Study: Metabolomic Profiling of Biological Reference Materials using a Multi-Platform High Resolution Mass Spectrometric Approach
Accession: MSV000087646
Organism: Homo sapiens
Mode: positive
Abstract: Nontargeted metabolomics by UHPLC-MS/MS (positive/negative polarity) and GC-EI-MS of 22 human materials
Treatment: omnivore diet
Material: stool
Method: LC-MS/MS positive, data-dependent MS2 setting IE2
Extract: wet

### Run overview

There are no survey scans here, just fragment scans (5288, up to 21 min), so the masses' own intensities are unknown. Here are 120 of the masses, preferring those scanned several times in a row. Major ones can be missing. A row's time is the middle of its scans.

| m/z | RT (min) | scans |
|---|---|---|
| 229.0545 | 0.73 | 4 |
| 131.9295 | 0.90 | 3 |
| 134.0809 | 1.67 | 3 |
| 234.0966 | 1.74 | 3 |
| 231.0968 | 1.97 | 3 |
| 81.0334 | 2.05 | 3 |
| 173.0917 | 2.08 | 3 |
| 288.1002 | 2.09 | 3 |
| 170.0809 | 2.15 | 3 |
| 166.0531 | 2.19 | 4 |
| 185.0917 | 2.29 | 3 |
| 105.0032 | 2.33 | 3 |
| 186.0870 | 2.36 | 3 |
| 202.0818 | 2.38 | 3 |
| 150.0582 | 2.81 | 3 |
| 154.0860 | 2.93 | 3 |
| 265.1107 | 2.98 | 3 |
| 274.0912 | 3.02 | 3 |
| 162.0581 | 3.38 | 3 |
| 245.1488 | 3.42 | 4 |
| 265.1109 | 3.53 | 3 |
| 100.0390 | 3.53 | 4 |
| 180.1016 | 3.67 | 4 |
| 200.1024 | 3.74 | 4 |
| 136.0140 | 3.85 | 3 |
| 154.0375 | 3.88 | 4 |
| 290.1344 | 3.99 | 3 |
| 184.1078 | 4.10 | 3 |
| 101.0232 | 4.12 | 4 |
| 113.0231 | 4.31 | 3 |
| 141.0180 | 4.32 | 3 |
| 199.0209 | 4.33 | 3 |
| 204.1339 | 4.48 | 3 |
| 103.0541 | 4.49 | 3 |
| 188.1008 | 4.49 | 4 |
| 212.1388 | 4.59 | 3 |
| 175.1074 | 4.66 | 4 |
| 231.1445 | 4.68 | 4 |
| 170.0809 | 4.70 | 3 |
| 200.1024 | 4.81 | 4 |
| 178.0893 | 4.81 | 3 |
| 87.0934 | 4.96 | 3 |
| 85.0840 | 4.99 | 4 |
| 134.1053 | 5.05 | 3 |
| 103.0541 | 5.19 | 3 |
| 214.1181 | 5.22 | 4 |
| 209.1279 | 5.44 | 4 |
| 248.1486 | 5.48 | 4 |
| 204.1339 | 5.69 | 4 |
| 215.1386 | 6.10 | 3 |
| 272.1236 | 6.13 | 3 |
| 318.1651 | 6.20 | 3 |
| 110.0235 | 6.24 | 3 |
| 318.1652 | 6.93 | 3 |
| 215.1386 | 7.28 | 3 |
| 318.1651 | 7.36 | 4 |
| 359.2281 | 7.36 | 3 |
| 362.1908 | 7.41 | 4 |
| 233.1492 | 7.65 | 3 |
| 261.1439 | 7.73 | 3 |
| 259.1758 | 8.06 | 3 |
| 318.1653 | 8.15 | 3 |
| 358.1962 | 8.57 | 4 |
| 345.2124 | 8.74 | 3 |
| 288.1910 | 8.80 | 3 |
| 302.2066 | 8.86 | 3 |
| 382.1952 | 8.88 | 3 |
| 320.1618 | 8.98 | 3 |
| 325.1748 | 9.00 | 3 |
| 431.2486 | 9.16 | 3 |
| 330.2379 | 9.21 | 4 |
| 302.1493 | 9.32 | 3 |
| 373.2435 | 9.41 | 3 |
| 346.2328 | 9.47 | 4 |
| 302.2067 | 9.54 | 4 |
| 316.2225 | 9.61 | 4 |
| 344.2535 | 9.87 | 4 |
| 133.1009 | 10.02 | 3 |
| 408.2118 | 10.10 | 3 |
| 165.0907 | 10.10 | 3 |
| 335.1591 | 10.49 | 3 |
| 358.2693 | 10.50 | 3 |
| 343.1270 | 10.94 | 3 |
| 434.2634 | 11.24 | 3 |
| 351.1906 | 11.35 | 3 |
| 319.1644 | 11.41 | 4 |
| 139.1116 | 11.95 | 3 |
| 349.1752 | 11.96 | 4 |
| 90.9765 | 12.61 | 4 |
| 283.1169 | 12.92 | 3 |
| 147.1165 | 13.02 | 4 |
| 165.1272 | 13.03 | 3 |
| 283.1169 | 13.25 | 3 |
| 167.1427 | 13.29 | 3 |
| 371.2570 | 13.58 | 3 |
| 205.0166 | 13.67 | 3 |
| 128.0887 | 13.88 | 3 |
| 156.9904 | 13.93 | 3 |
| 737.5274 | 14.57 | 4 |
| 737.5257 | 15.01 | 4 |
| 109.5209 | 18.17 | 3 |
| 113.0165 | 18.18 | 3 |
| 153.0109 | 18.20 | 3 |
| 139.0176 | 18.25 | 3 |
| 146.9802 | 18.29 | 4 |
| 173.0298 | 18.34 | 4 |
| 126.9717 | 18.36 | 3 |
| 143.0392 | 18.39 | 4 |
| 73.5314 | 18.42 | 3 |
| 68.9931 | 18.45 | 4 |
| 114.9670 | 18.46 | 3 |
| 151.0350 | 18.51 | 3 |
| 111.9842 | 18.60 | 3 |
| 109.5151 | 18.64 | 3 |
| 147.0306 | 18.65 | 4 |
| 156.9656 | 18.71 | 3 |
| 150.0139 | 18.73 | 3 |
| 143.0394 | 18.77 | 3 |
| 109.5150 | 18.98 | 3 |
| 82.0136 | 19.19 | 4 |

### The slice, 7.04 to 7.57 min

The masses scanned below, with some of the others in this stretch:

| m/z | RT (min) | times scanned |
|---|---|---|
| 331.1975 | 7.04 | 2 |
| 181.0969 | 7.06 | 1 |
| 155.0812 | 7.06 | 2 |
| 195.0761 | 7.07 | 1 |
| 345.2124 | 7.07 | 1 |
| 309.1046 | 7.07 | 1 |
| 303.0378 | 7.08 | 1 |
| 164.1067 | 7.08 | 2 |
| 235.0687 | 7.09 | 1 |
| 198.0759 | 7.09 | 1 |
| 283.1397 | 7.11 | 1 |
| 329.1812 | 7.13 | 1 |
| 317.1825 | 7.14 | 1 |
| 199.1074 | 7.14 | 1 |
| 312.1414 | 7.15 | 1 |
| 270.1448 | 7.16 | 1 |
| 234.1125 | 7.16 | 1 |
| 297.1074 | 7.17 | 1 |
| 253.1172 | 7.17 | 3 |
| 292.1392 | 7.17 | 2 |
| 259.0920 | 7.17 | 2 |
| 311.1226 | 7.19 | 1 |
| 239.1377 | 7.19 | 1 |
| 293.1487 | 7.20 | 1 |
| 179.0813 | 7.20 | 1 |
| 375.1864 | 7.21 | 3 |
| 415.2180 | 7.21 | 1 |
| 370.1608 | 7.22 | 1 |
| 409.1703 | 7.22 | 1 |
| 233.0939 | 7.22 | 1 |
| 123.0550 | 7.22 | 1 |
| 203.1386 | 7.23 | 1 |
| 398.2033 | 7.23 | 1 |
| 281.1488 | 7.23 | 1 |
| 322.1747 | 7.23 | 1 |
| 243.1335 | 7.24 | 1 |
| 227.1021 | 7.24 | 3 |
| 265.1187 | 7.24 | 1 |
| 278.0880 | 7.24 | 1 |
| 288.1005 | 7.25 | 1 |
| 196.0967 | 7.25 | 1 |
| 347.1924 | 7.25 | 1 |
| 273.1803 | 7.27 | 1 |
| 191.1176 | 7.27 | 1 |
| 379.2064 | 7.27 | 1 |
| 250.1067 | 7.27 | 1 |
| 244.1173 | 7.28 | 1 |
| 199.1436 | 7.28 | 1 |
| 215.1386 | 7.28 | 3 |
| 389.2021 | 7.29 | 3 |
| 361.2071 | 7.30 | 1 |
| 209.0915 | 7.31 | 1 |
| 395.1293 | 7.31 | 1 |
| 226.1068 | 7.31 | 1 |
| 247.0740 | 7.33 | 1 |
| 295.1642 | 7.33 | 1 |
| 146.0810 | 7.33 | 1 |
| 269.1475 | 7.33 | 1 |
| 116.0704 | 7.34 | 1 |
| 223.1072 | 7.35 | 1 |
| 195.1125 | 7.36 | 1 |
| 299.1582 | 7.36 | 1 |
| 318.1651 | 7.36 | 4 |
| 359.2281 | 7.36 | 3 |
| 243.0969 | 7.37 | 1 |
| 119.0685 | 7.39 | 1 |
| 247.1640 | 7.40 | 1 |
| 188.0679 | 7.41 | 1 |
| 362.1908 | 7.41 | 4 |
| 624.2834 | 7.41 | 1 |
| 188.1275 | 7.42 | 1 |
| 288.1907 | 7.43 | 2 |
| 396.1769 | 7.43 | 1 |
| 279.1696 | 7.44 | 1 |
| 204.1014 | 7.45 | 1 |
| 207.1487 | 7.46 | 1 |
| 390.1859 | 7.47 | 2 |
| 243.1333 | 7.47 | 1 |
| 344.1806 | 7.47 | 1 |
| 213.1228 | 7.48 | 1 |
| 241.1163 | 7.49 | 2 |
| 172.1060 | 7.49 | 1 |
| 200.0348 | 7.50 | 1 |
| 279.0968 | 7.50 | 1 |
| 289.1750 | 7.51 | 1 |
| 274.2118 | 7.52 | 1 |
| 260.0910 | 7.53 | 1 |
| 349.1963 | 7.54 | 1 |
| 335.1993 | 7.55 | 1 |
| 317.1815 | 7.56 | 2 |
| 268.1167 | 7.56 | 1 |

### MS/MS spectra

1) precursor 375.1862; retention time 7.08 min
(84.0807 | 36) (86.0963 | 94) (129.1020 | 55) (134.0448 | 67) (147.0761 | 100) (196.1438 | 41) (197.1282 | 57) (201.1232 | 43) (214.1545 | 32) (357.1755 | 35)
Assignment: Likely formula C15H26N4O7 ([M+H]+, ion C15H27N4O7+).
Peak assignments: 357.1755 C15H25N4O6+; 214.1545 C10H20N3O2+; 201.1232 C9H17N2O3+; 197.1282 C10H17N2O2+; 196.1438 C10H18N3O+; 147.0761 C5H11N2O3+; 134.0448 C4H8NO4+; 129.1020 C6H13N2O+; 86.0963 C5H12N+; 84.0807 C5H10N+
Chance of each structure for C15H26N4O7 [M+H]+: Gln-Leu-Asp, CC(C)CC(NC(=O)C(N)CCC(N)=O)C(=O)NC(CC(=O)O)C(=O)O, p=44%; Gln-Ile-Asp, CCC(C)C(NC(=O)C(N)CCC(N)=O)C(=O)NC(CC(=O)O)C(=O)O, p=4%; none of these, p=52%

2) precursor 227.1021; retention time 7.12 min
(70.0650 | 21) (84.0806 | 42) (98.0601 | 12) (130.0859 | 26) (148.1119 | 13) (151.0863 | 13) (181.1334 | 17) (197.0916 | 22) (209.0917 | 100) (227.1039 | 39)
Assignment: Likely formula C10H14N2O4 ([M+H]+, ion C10H15N2O4+).
Peak assignments: 227.1039 precursor; 209.0917 C10H13N2O3+; 197.0916 C9H13N2O3+; 151.0863 C8H11N2O+; 130.0859 C6H12NO2+; 98.0601 C5H8NO+; 84.0806 C5H10N+; 70.0650 C4H8N+
Chance of each structure for C10H14N2O4 [M+H]+: Cyclo(Pro-Glu), O=C(O)CCC1NC(=O)C2CCCN2C1=O, p=12%; O=C(O)CCC1=NCC(CCC(=O)O)=NC1, p=5%; none of these, p=83%

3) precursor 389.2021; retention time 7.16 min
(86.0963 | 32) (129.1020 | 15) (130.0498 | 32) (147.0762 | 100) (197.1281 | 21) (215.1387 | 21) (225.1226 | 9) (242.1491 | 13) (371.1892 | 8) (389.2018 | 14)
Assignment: Likely formula C16H28N4O7 ([M+H]+, ion C16H29N4O7+).
Peak assignments: 389.2018 precursor; 242.1491 C11H20N3O3+; 225.1226 C11H17N2O3+; 215.1387 C10H19N2O3+; 197.1281 C10H17N2O2+; 147.0762 C5H11N2O3+; 130.0498 C5H8NO3+; 129.1020 C6H13N2O+; 86.0963 C5H12N+
Chance of each structure for C16H28N4O7 [M+H]+: Glu-Leu-Gln, CC(C)CC(NC(=O)C(N)CCC(=O)O)C(=O)NC(CCC(N)=O)C(=O)O, p=15%; none of these, p=85%

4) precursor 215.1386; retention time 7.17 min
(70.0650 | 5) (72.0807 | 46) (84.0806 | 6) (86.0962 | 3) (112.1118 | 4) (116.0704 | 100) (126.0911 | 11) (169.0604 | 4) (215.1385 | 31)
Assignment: Level 2: Valylproline | C10H18N2O3 | [M+H]+ | CC(C)C(N)C(=O)N1CCCC1C(=O)O.
Peak assignments: 215.1385 precursor; 116.0704 C5H10NO2+ (*N1CCCC1C(=O)O); 86.0962 C5H12N+; 84.0806 C5H10N+; 72.0807 C4H10N+ valine immonium; 70.0650 C4H8N+ pyrrolinium (proline/pyrrolidine immonium)

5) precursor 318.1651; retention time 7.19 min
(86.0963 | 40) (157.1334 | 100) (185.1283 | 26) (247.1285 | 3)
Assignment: Likely formula C13H23N3O6 ([M+H]+, ion C13H24N3O6+).
Peak assignments: 185.1283 C9H17N2O2+; 157.1334 C8H17N2O+; 86.0963 C5H12N+

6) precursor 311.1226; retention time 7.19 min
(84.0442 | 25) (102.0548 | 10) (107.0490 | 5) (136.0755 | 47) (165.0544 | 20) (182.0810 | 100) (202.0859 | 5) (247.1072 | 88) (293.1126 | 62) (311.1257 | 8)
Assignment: C14H18N2O6, seen as [M+H]+. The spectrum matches alpha-Glutamyl-Tyrosine, NC(CCC(=O)O)C(O)=NC(Cc1ccc(O)cc1)C(=O)O (MSI level 2).
Peak assignments: 311.1257 precursor; 293.1126 C14H17N2O5+; 247.1072 C13H15N2O3+; 202.0859 C12H12NO2+; 182.0810 C9H12NO3+; 165.0544 C9H9O3+ (*C(Cc1ccc(O)cc1)C(=O)O); 136.0755 C8H10NO+ tyrosine immonium; 102.0548 C4H8NO2+ (*C(N)CCC(=O)O); 84.0442 C4H6NO+

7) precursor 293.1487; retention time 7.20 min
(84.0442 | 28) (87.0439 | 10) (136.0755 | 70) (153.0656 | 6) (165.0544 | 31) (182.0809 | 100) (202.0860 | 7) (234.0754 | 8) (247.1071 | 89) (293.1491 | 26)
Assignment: Composition C15H21N2O4+; not identified further.
Peak assignments: 293.1491 precursor; 247.1071 C13H15N2O3+; 234.0754 C12H12NO4+; 202.0860 C12H12NO2+; 182.0809 C9H12NO3+; 165.0544 C9H9O3+; 153.0656 C7H9N2O2+; 136.0755 C8H10NO+; 87.0439 C4H7O2+; 84.0442 C4H6NO+

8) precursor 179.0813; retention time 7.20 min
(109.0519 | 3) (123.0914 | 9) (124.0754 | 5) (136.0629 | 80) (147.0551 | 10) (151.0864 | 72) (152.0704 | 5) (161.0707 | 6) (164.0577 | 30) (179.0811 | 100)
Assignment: Composition C9H11N2O2+; not identified further.
Peak assignments: 179.0811 precursor; 164.0577 C8H8N2O2+•; 161.0707 C9H9N2O+; 152.0704 C8H10NO2+; 151.0864 C8H11N2O+; 147.0551 C8H7N2O+; 136.0629 C7H8N2O+•; 124.0754 C7H10NO+; 123.0914 C7H11N2+

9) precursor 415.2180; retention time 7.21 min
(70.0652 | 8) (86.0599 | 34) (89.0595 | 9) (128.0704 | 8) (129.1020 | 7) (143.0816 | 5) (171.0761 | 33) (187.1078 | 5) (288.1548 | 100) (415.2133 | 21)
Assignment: Likely formula C18H30N4O7 ([M+H]+, ion C18H31N4O7+).
Peak assignments: 415.2133 precursor; 288.1548 C12H22N3O5+; 187.1078 C8H15N2O3+; 171.0761 C7H11N2O3+; 143.0816 C6H11N2O2+; 129.1020 C6H13N2O+; 128.0704 C6H10NO2+; 89.0595 C4H9O2+; 86.0599 C4H8NO+; 70.0652 C4H8N+

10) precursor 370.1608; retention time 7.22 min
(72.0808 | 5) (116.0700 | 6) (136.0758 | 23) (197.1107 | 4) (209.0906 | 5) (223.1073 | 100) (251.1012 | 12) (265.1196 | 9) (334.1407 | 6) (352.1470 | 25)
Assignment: [M+H]+ of C16H23N3O7; a weak lead is Ser-Tyr-Thr, CC(O)C(NC(=O)C(Cc1ccc(O)cc1)NC(=O)C(N)CO)C(=O)O or something close to it.
Peak assignments: 251.1012 C12H15N2O4+; 223.1073 C11H15N2O3+; 136.0758 C8H10NO+; 116.0700 C5H10NO2+; 72.0808 C4H10N+
Chance of each structure for C16H23N3O7 [M+H]+: Ser-Tyr-Thr, CC(O)C(NC(=O)C(Cc1ccc(O)cc1)NC(=O)C(N)CO)C(=O)O, p=30%; none of these, p=70%

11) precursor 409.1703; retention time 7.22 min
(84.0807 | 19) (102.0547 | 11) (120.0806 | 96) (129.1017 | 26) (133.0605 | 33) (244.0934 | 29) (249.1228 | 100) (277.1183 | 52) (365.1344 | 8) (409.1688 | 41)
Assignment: Tentative composition C18H25N4O7+.
Peak assignments: 409.1688 precursor; 365.1344 C17H21N2O7+; 277.1183 C14H17N2O4+; 249.1228 C13H17N2O3+; 244.0934 C11H16O6+•; 133.0605 C4H9N2O3+; 129.1017 C6H13N2O+; 120.0806 C8H10N+; 102.0547 C4H8NO2+; 84.0807 C5H10N+
Chance of each structure for C18H24N4O7 [M+H]+: Phe-Glu-Asn, NC(=O)CC(NC(=O)C(CCC(=O)O)NC(=O)C(N)Cc1ccccc1)C(=O)O, p=26%; Glu-Phe-Asn, NC(=O)CC(NC(=O)C(Cc1ccccc1)NC(=O)C(N)CCC(=O)O)C(=O)O, p=15%; none of these, p=59%

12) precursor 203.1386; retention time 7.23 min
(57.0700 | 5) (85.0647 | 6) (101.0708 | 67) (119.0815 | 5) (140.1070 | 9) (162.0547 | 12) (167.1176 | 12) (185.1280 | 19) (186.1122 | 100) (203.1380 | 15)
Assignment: Composition C9H19N2O3+; not identified further. Likely class: Carboxylic acids and derivatives.
Peak assignments: 203.1380 precursor; 186.1122 C9H16NO3+; 185.1280 C9H17N2O2+; 167.1176 C9H15N2O+; 140.1070 C8H14NO+; 119.0815 C4H11N2O2+; 101.0708 C4H9N2O+; 85.0647 C5H9O+; 57.0700 C4H9+

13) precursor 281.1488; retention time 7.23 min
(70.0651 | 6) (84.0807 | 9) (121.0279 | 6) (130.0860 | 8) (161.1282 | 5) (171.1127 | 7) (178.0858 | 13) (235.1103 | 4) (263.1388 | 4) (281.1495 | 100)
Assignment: Tentative composition C14H21N2O4+.
Peak assignments: 281.1495 precursor; 263.1388 C14H19N2O3+; 178.0858 C10H12NO2+; 171.1127 C8H15N2O2+; 161.1282 C7H17N2O2+; 130.0860 C6H12NO2+; 121.0279 C7H5O2+; 84.0807 C5H10N+; 70.0651 C4H8N+

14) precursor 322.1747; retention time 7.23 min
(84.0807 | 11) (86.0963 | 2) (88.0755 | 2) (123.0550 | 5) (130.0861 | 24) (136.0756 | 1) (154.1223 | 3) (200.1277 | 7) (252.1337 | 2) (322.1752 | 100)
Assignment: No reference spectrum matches. Candidate ion formulas, none certain: C16H24N3O4+, score 0.13. By mass alone: 154.1223 C9H16NO+, 136.0756 C8H10NO+, 130.0861 C6H12NO2+, 123.0550 C6H7N2O+, 88.0755 C4H10NO+, 86.0963 C5H12N+, 84.0807 C5H10N+. Often a marker: 84.0807 (lysine or pipecolate immonium); isomers are possible.

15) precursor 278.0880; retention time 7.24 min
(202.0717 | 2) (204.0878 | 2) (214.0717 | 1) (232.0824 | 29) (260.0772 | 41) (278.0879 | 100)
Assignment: Tentative composition C11H12N5O4+.
Peak assignments: 278.0879 precursor; 260.0772 C11H10N5O3+; 232.0824 C10H10N5O2+; 204.0878 C9H10N5O+; 202.0717 C9H8N5O+

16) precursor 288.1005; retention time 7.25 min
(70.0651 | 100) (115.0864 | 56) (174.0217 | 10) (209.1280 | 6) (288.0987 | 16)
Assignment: Likely formula C11H17N3O4S ([M+H]+, ion C11H18N3O4S+). Likely class: Carboxylic acids and derivatives.
Peak assignments: 288.0987 precursor; 209.1280 C11H17N2O2+; 174.0217 C6H8NO3S+; 115.0864 C5H11N2O+; 70.0651 C4H8N+

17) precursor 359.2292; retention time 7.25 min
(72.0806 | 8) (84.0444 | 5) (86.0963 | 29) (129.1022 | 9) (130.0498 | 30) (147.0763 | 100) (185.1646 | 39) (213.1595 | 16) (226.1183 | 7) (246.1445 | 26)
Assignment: Likely formula C16H30N4O5 ([M+H]+, ion C16H31N4O5+).
Peak assignments: 246.1445 C10H20N3O4+; 226.1183 C10H16N3O3+; 213.1595 C11H21N2O2+; 185.1646 C10H21N2O+; 147.0763 C5H11N2O3+; 130.0498 C5H8NO3+; 129.1022 C6H13N2O+; 86.0963 C5H12N+; 84.0444 C4H6NO+; 72.0806 C4H10N+
Chance of each structure for C16H30N4O5 [M+H]+: Val-Leu-Gln, CC(C)CC(NC(=O)C(N)C(C)C)C(=O)NC(CCC(N)=O)C(=O)O, p=21%; Val-Ile-Gln, CCC(C)C(NC(=O)C(N)C(C)C)C(=O)NC(CCC(N)=O)C(=O)O, p=12%; none of these, p=67%

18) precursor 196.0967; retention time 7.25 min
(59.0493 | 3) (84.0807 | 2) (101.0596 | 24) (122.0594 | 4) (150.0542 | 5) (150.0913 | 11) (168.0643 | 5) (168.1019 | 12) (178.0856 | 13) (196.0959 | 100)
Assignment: Composition C10H14NO3+; not identified further.
Peak assignments: 196.0959 precursor; 178.0856 C10H12NO2+; 168.1019 C9H14NO2+; 168.0643 C8H10NO3+; 150.0913 C9H12NO+; 150.0542 C8H8NO2+; 122.0594 C7H8NO+; 101.0596 C5H9O2+; 84.0807 C5H10N+; 59.0493 C3H7O+

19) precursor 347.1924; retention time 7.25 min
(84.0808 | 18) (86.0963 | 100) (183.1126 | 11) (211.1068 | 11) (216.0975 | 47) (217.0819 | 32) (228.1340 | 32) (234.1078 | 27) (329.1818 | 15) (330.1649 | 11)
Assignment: [M+H]+ of C14H26N4O6; a weak lead is Ile-Asn-Thr, CCC(C)C(N)C(=O)NC(CC(N)=O)C(=O)NC(C(=O)O)C(C)O or something close to it. Likely class: Polypeptides.
Peak assignments: 330.1649 C14H24N3O6+; 329.1818 C14H25N4O5+; 234.1078 C8H16N3O5+; 228.1340 C10H18N3O3+; 217.0819 C8H13N2O5+; 216.0975 C8H14N3O4+; 211.1068 C10H15N2O3+; 183.1126 C9H15N2O2+; 86.0963 C5H12N+; 84.0808 C5H10N+
Chance of each structure for C14H26N4O6 [M+H]+: Ile-Asn-Thr, CCC(C)C(N)C(=O)NC(CC(N)=O)C(=O)NC(C(=O)O)C(C)O, p=42%; Leu-Asn-Thr, CC(C)CC(N)C(=O)NC(CC(N)=O)C(=O)NC(C(=O)O)C(C)O, p=7%; none of these, p=51%

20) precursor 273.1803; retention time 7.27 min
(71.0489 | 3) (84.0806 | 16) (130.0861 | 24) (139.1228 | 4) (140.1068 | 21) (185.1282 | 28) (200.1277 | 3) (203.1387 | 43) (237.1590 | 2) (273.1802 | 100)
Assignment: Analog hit: Lys-C4:0 | CCCC(=O)NC(CCCCN)C(=O)O | [M+H]+ | delta +56.0262 | +C3H4O. So [M+H]+ of C13H24N2O4. The scaffold is a hypothesis.
Peak assignments: 273.1802 precursor; 237.1590 C13H21N2O2+; 203.1387 C9H19N2O3+; 200.1277 C10H18NO3+; 185.1282 C9H17N2O2+; 140.1068 C8H14NO+; 130.0861 C6H12NO2+; 84.0806 C5H10N+; 71.0489 C4H7O+

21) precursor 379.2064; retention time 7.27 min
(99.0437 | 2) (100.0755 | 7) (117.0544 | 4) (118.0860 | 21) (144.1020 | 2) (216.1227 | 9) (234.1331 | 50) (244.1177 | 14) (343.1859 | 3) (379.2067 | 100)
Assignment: Likely formula C16H30N2O8 ([M+H]+, ion C16H31N2O8+).
Peak assignments: 379.2067 precursor; 343.1859 C16H27N2O6+; 244.1177 C11H18NO5+; 234.1331 C10H20NO5+; 216.1227 C10H18NO4+; 118.0860 C5H12NO2+; 117.0544 C5H9O3+; 100.0755 C5H10NO+

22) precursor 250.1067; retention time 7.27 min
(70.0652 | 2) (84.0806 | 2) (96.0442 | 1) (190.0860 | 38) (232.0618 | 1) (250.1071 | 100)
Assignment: Tentative composition C13H16NO4+.
Peak assignments: 250.1071 precursor; 190.0860 C11H12NO2+; 84.0806 C5H10N+; 70.0652 C4H8N+

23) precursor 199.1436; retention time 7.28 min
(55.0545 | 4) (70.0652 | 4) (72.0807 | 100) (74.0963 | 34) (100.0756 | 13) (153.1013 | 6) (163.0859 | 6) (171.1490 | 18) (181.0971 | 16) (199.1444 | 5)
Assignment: Composition C10H19N2O2+; not identified further.
Peak assignments: 199.1444 precursor; 171.1490 C9H19N2O+; 153.1013 C8H13N2O+; 100.0756 C5H10NO+; 74.0963 C4H12N+; 72.0807 C4H10N+; 70.0652 C4H8N+; 55.0545 C4H7+
Chance of each structure: 3,6-Diisopropylpiperazine-2,5-dione, CC(C)C1NC(=O)C(C(C)C)NC1=O as [M+H]+, p=18%; 3-propan-2-yl-6-propylpiperazine-2,5-dione, CCCC1NC(=O)C(C(C)C)NC1=O as [M+H]+, p=4%; Valylvaline, CC(C)C(N)C(=O)NC(C(=O)O)C(C)C as [M+H-H2O]+, p=4%; none of these, p=74%

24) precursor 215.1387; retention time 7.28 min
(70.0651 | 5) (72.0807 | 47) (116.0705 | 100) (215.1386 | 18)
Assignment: Composition C10H19N2O3+; not identified further. May be an in-source fragment.
Peak assignments: 215.1386 precursor; 116.0705 C5H10NO2+; 72.0807 C4H10N+; 70.0651 C4H8N+

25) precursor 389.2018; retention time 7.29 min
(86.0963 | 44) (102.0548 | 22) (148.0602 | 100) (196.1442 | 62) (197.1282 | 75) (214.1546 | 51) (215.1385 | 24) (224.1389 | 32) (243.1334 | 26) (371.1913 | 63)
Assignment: [M+H]+ of C16H28N4O7; a weak lead is Gln-Leu-Glu, CC(C)CC(NC(=O)C(N)CCC(N)=O)C(=O)NC(CCC(=O)O)C(=O)O or something close to it.
Peak assignments: 371.1913 C16H27N4O6+; 243.1334 C11H19N2O4+; 224.1389 C11H18N3O2+; 215.1385 C10H19N2O3+; 214.1546 C10H20N3O2+; 197.1282 C10H17N2O2+; 196.1442 C10H18N3O+; 148.0602 C5H10NO4+; 102.0548 C4H8NO2+; 86.0963 C5H12N+
Chance of each structure for C16H28N4O7 [M+H]+: Gln-Leu-Glu, CC(C)CC(NC(=O)C(N)CCC(N)=O)C(=O)NC(CCC(=O)O)C(=O)O, p=41%; Gln-Ile-Glu, CCC(C)C(NC(=O)C(N)CCC(N)=O)C(=O)NC(CCC(=O)O)C(=O)O, p=4%; none of these, p=55%

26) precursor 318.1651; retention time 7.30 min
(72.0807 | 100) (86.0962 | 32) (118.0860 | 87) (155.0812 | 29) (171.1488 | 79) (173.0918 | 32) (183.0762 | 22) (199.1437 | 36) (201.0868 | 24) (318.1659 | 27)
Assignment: Likely formula C13H23N3O6 ([M+H]+, ion C13H24N3O6+).
Peak assignments: 318.1659 precursor; 201.0868 C8H13N2O4+; 199.1437 C10H19N2O2+; 183.0762 C8H11N2O3+; 173.0918 C7H13N2O3+; 171.1488 C9H19N2O+; 155.0812 C7H11N2O2+; 118.0860 C5H12NO2+; 86.0962 C5H12N+; 72.0807 C4H10N+
Chance of each structure for C13H23N3O6 [M+H]+: Ala-Val-Glu, CC(N)C(=O)NC(C(=O)NC(CCC(=O)O)C(=O)O)C(C)C, p=8%; Val-Ala-Glu, CC(NC(=O)C(N)C(C)C)C(=O)NC(CCC(=O)O)C(=O)O, p=7%; Gly-Ile-Glu, CCC(C)C(NC(=O)CN)C(=O)NC(CCC(=O)O)C(=O)O, p=3%; none of these, p=82%

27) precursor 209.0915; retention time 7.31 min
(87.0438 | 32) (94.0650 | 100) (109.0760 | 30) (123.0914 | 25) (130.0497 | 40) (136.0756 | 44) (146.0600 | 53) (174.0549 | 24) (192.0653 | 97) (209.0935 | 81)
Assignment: C10H12N2O3, [M+H]+: Kynurenine or an isomer (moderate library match). Nc1ccccc1C(=O)CC(N)C(=O)O.
Peak assignments: 209.0935 precursor; 192.0653 C10H10NO3+; 174.0549 C10H8NO2+; 146.0600 C9H8NO+; 136.0756 C8H10NO+; 94.0650 C6H8N+

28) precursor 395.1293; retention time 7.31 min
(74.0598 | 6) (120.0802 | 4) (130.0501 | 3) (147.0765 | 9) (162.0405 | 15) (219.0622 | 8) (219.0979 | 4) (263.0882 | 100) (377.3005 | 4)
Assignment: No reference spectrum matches. Formula: undetermined. Precursor loses C5H8O4 to 263.0882. By mass alone: 162.0405 C6H4N5O+, 147.0765 C5H11N2O3+, 74.0598 C3H8NO+.

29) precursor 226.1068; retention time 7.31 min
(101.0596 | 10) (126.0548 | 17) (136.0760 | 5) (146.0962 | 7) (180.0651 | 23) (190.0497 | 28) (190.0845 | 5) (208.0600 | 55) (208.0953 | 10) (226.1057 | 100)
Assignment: Likely formula C11H15NO4 ([M+H]+, ion C11H16NO4+).

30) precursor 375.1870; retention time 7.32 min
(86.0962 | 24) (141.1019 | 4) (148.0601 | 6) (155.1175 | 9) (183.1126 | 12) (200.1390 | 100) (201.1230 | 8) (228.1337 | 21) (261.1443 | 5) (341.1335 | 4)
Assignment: Likely formula C15H26N4O7 ([M+H]+, ion C15H27N4O7+).
Peak assignments: 261.1443 C11H21N2O5+; 228.1337 C10H18N3O3+; 201.1230 C9H17N2O3+; 200.1390 C9H18N3O2+; 183.1126 C9H15N2O2+; 155.1175 C8H15N2O+; 148.0601 C5H10NO4+; 141.1019 C7H13N2O+; 86.0962 C5H12N+

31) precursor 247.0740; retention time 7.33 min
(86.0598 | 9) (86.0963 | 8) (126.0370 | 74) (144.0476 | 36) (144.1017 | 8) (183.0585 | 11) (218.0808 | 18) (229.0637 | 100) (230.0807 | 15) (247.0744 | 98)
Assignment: Tentative composition C9H15N2O4S+.
Peak assignments: 247.0744 precursor; 229.0637 C9H13N2O3S+; 183.0585 C8H11N2OS+; 144.1017 C7H14NO2+; 144.0476 C6H10NOS+; 126.0370 C6H8NS+; 86.0963 C5H12N+; 86.0598 C4H8NO+

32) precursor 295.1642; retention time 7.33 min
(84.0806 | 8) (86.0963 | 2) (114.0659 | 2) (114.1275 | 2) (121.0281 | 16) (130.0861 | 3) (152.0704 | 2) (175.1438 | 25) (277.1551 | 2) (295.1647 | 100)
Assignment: Likely formula C15H22N2O4 ([M+H]+, ion C15H23N2O4+).
Peak assignments: 295.1647 precursor; 277.1551 C15H21N2O3+; 175.1438 C8H19N2O2+; 152.0704 C8H10NO2+; 130.0861 C6H12NO2+; 121.0281 C7H5O2+; 114.1275 C7H16N+; 86.0963 C5H12N+; 84.0806 C5H10N+

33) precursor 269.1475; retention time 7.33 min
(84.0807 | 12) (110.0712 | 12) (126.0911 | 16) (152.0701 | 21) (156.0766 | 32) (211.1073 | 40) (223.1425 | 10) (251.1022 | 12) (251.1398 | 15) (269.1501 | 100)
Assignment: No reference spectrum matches. Formula: undetermined. Precursor loses CH2O2 to 223.1425. By mass alone: 152.0701 C8H10NO2+, 126.0911 C7H12NO+, 110.0712 C5H8N3+, 84.0807 C5H10N+. Often a marker: 110.0712 (histidine immonium), 84.0807 (lysine or pipecolate immonium); isomers are possible.

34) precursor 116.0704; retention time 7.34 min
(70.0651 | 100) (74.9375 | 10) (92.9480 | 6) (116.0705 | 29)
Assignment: Composition C5H10NO2+; not identified further. May be an in-source fragment.
Peak assignments: 116.0705 precursor; 70.0651 C4H8N+

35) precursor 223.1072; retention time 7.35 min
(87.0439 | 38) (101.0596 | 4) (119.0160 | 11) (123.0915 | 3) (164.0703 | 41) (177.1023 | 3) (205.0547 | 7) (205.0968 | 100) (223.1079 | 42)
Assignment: Composition C11H15N2O3+; not identified further.
Peak assignments: 223.1079 precursor; 205.0968 C11H13N2O2+; 164.0703 C9H10NO2+; 101.0596 C5H9O2+; 87.0439 C4H7O2+

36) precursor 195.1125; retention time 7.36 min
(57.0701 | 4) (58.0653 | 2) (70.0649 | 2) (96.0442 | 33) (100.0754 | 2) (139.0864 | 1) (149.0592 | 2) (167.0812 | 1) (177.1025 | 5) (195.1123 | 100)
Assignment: Composition C10H15N2O2+; not identified further.
Peak assignments: 195.1123 precursor; 177.1025 C10H13N2O+; 167.0812 C8H11N2O2+; 149.0592 C9H9O2+; 100.0754 C5H10NO+; 96.0442 C5H6NO+; 70.0649 C4H8N+; 58.0653 C3H8N+; 57.0701 C4H9+

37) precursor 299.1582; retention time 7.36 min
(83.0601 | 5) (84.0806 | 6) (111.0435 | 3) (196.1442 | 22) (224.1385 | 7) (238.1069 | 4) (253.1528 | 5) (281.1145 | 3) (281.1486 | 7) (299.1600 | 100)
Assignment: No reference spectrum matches. Formula: undetermined. Precursor loses H2O to 281.1486, CH2O2 to 253.1528. By mass alone: 111.0435 C6H7O2+, 84.0806 C5H10N+, 83.0601 C4H7N2+. Often a marker: 84.0806 (lysine or pipecolate immonium); isomers are possible.

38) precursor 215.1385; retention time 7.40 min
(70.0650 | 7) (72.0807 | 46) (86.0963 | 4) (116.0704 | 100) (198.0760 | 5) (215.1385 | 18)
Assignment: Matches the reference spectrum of Valylproline. Formula C10H18N2O3, ion [M+H]+, structure CC(C)C(N)C(=O)N1CCCC1C(=O)O.
Peak assignments: 215.1385 precursor; 116.0704 C5H10NO2+ (*N1CCCC1C(=O)O); 86.0963 C5H12N+; 72.0807 C4H10N+ valine immonium; 70.0650 C4H8N+ pyrrolinium (proline/pyrrolidine immonium)

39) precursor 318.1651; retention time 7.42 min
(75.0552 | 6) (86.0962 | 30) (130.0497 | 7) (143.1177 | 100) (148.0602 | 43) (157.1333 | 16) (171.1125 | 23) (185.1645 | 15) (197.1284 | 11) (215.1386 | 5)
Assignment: Likely formula C13H23N3O6 ([M+H]+, ion C13H24N3O6+).
Peak assignments: 215.1386 C10H19N2O3+; 197.1284 C10H17N2O2+; 185.1645 C10H21N2O+; 171.1125 C8H15N2O2+; 157.1333 C8H17N2O+; 148.0602 C5H10NO4+; 143.1177 C7H15N2O+; 130.0497 C5H8NO3+; 86.0962 C5H12N+; 75.0552 C2H7N2O+

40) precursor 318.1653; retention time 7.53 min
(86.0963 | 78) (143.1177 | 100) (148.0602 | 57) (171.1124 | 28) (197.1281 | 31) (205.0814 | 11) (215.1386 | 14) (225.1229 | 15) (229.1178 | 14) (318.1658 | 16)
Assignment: Likely formula C13H23N3O6 ([M+H]+, ion C13H24N3O6+).
Peak assignments: 318.1658 precursor; 229.1178 C10H17N2O4+; 225.1229 C11H17N2O3+; 215.1386 C10H19N2O3+; 205.0814 C7H13N2O5+; 197.1281 C10H17N2O2+; 171.1124 C8H15N2O2+; 148.0602 C5H10NO4+; 143.1177 C7H15N2O+; 86.0963 C5H12N+

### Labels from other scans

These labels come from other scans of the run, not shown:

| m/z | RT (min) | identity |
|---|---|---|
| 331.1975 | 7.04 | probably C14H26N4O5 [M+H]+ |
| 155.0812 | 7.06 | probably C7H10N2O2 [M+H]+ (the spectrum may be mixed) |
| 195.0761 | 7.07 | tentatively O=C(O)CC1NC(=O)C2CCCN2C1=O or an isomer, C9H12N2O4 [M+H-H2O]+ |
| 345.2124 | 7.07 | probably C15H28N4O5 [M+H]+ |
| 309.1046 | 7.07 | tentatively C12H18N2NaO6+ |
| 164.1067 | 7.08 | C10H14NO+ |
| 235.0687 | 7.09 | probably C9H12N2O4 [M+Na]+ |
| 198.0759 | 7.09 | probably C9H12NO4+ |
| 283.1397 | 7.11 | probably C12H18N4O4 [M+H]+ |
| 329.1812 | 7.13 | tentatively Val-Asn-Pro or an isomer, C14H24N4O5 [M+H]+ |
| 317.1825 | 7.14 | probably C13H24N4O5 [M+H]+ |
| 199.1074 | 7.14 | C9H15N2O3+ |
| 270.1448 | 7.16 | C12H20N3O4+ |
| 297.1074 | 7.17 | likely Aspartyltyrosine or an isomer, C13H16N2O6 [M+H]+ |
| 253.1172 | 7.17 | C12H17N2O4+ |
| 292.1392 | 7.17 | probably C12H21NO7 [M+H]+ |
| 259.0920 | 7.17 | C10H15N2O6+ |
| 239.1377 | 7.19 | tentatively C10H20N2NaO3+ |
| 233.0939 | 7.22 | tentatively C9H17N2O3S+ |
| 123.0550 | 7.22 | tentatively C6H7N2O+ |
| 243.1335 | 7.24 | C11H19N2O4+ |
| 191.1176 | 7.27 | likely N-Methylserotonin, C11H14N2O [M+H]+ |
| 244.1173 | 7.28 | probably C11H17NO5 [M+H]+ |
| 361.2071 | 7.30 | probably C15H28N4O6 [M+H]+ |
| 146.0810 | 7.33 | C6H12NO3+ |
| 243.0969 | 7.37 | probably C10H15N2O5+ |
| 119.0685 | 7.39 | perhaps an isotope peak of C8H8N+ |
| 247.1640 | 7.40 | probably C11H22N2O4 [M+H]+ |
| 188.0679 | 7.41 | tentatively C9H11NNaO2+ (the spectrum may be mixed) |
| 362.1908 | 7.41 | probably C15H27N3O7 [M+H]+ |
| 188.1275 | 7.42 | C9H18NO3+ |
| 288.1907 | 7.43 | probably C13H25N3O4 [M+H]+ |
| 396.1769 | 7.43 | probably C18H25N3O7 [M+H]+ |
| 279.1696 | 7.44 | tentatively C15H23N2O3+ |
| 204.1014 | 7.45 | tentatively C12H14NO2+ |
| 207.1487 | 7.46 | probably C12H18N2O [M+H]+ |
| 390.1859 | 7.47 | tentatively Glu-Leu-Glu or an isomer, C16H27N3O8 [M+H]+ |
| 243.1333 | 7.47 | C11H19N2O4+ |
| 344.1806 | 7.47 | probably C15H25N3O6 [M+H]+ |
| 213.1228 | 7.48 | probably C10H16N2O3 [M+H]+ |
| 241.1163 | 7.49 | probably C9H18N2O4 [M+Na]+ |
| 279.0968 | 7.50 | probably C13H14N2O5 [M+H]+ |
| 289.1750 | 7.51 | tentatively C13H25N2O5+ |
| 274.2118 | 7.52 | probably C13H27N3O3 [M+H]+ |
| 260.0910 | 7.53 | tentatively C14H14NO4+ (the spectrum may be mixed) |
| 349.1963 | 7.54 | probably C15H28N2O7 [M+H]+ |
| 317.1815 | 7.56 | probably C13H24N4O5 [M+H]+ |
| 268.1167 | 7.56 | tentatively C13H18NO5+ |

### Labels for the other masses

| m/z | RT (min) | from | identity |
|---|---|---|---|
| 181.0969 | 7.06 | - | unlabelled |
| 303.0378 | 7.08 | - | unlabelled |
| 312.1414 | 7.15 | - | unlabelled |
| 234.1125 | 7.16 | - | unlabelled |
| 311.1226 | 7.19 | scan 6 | putatively alpha-Glutamyl-Tyrosine, C14H18N2O6 [M+H]+ |
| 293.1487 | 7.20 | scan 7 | C15H21N2O4+ |
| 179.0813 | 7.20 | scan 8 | C9H11N2O2+ |
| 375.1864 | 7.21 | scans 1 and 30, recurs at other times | probably C15H26N4O7 [M+H]+ (perhaps background, or a peak's tail) |
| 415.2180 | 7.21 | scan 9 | probably C18H30N4O7 [M+H]+ |
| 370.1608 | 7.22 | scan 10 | tentatively Ser-Tyr-Thr or an isomer, C16H23N3O7 [M+H]+ |
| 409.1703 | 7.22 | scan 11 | tentatively C18H25N4O7+ |
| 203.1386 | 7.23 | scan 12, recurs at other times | C9H19N2O3+ (perhaps background, or a peak's tail) |
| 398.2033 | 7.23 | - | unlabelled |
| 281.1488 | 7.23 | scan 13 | tentatively C14H21N2O4+ |
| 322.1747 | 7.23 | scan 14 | unlabelled |
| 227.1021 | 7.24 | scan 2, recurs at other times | probably C10H14N2O4 [M+H]+ (perhaps background, or a peak's tail) |
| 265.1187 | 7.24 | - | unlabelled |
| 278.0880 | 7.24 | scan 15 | tentatively C11H12N5O4+ |
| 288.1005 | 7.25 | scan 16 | probably C11H17N3O4S [M+H]+ |
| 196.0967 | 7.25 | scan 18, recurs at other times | C10H14NO3+ (perhaps background, or a peak's tail) |
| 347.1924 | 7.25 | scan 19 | tentatively Ile-Asn-Thr or an isomer, C14H26N4O6 [M+H]+ |
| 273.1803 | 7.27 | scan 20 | probably C13H24N2O4 [M+H]+ |
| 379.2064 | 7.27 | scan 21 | probably C16H30N2O8 [M+H]+ |
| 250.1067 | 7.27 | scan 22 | tentatively C13H16NO4+ |
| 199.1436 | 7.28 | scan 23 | C10H19N2O2+ |
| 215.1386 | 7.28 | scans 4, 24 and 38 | putatively Valylproline, C10H18N2O3 [M+H]+ |
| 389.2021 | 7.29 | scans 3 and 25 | tentatively Gln-Leu-Glu or an isomer, C16H28N4O7 [M+H]+ |
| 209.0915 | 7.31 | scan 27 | tentatively Kynurenine or an isomer, C10H12N2O3 [M+H]+ |
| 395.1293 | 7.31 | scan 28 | unlabelled |
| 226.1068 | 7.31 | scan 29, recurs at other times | probably C11H15NO4 [M+H]+ (perhaps background, or a peak's tail) |
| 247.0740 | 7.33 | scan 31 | tentatively C9H15N2O4S+ |
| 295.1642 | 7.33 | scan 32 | probably C15H22N2O4 [M+H]+ |
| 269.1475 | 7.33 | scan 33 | unlabelled |
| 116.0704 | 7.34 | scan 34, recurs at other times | C5H10NO2+ (perhaps background, or a peak's tail) |
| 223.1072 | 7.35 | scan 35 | C11H15N2O3+ |
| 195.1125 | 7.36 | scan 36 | C10H15N2O2+ |
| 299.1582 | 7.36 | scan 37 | unlabelled |
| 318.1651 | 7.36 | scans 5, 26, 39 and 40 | probably C13H23N3O6 [M+H]+ |
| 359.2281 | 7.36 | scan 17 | probably C16H30N4O5 [M+H]+ |
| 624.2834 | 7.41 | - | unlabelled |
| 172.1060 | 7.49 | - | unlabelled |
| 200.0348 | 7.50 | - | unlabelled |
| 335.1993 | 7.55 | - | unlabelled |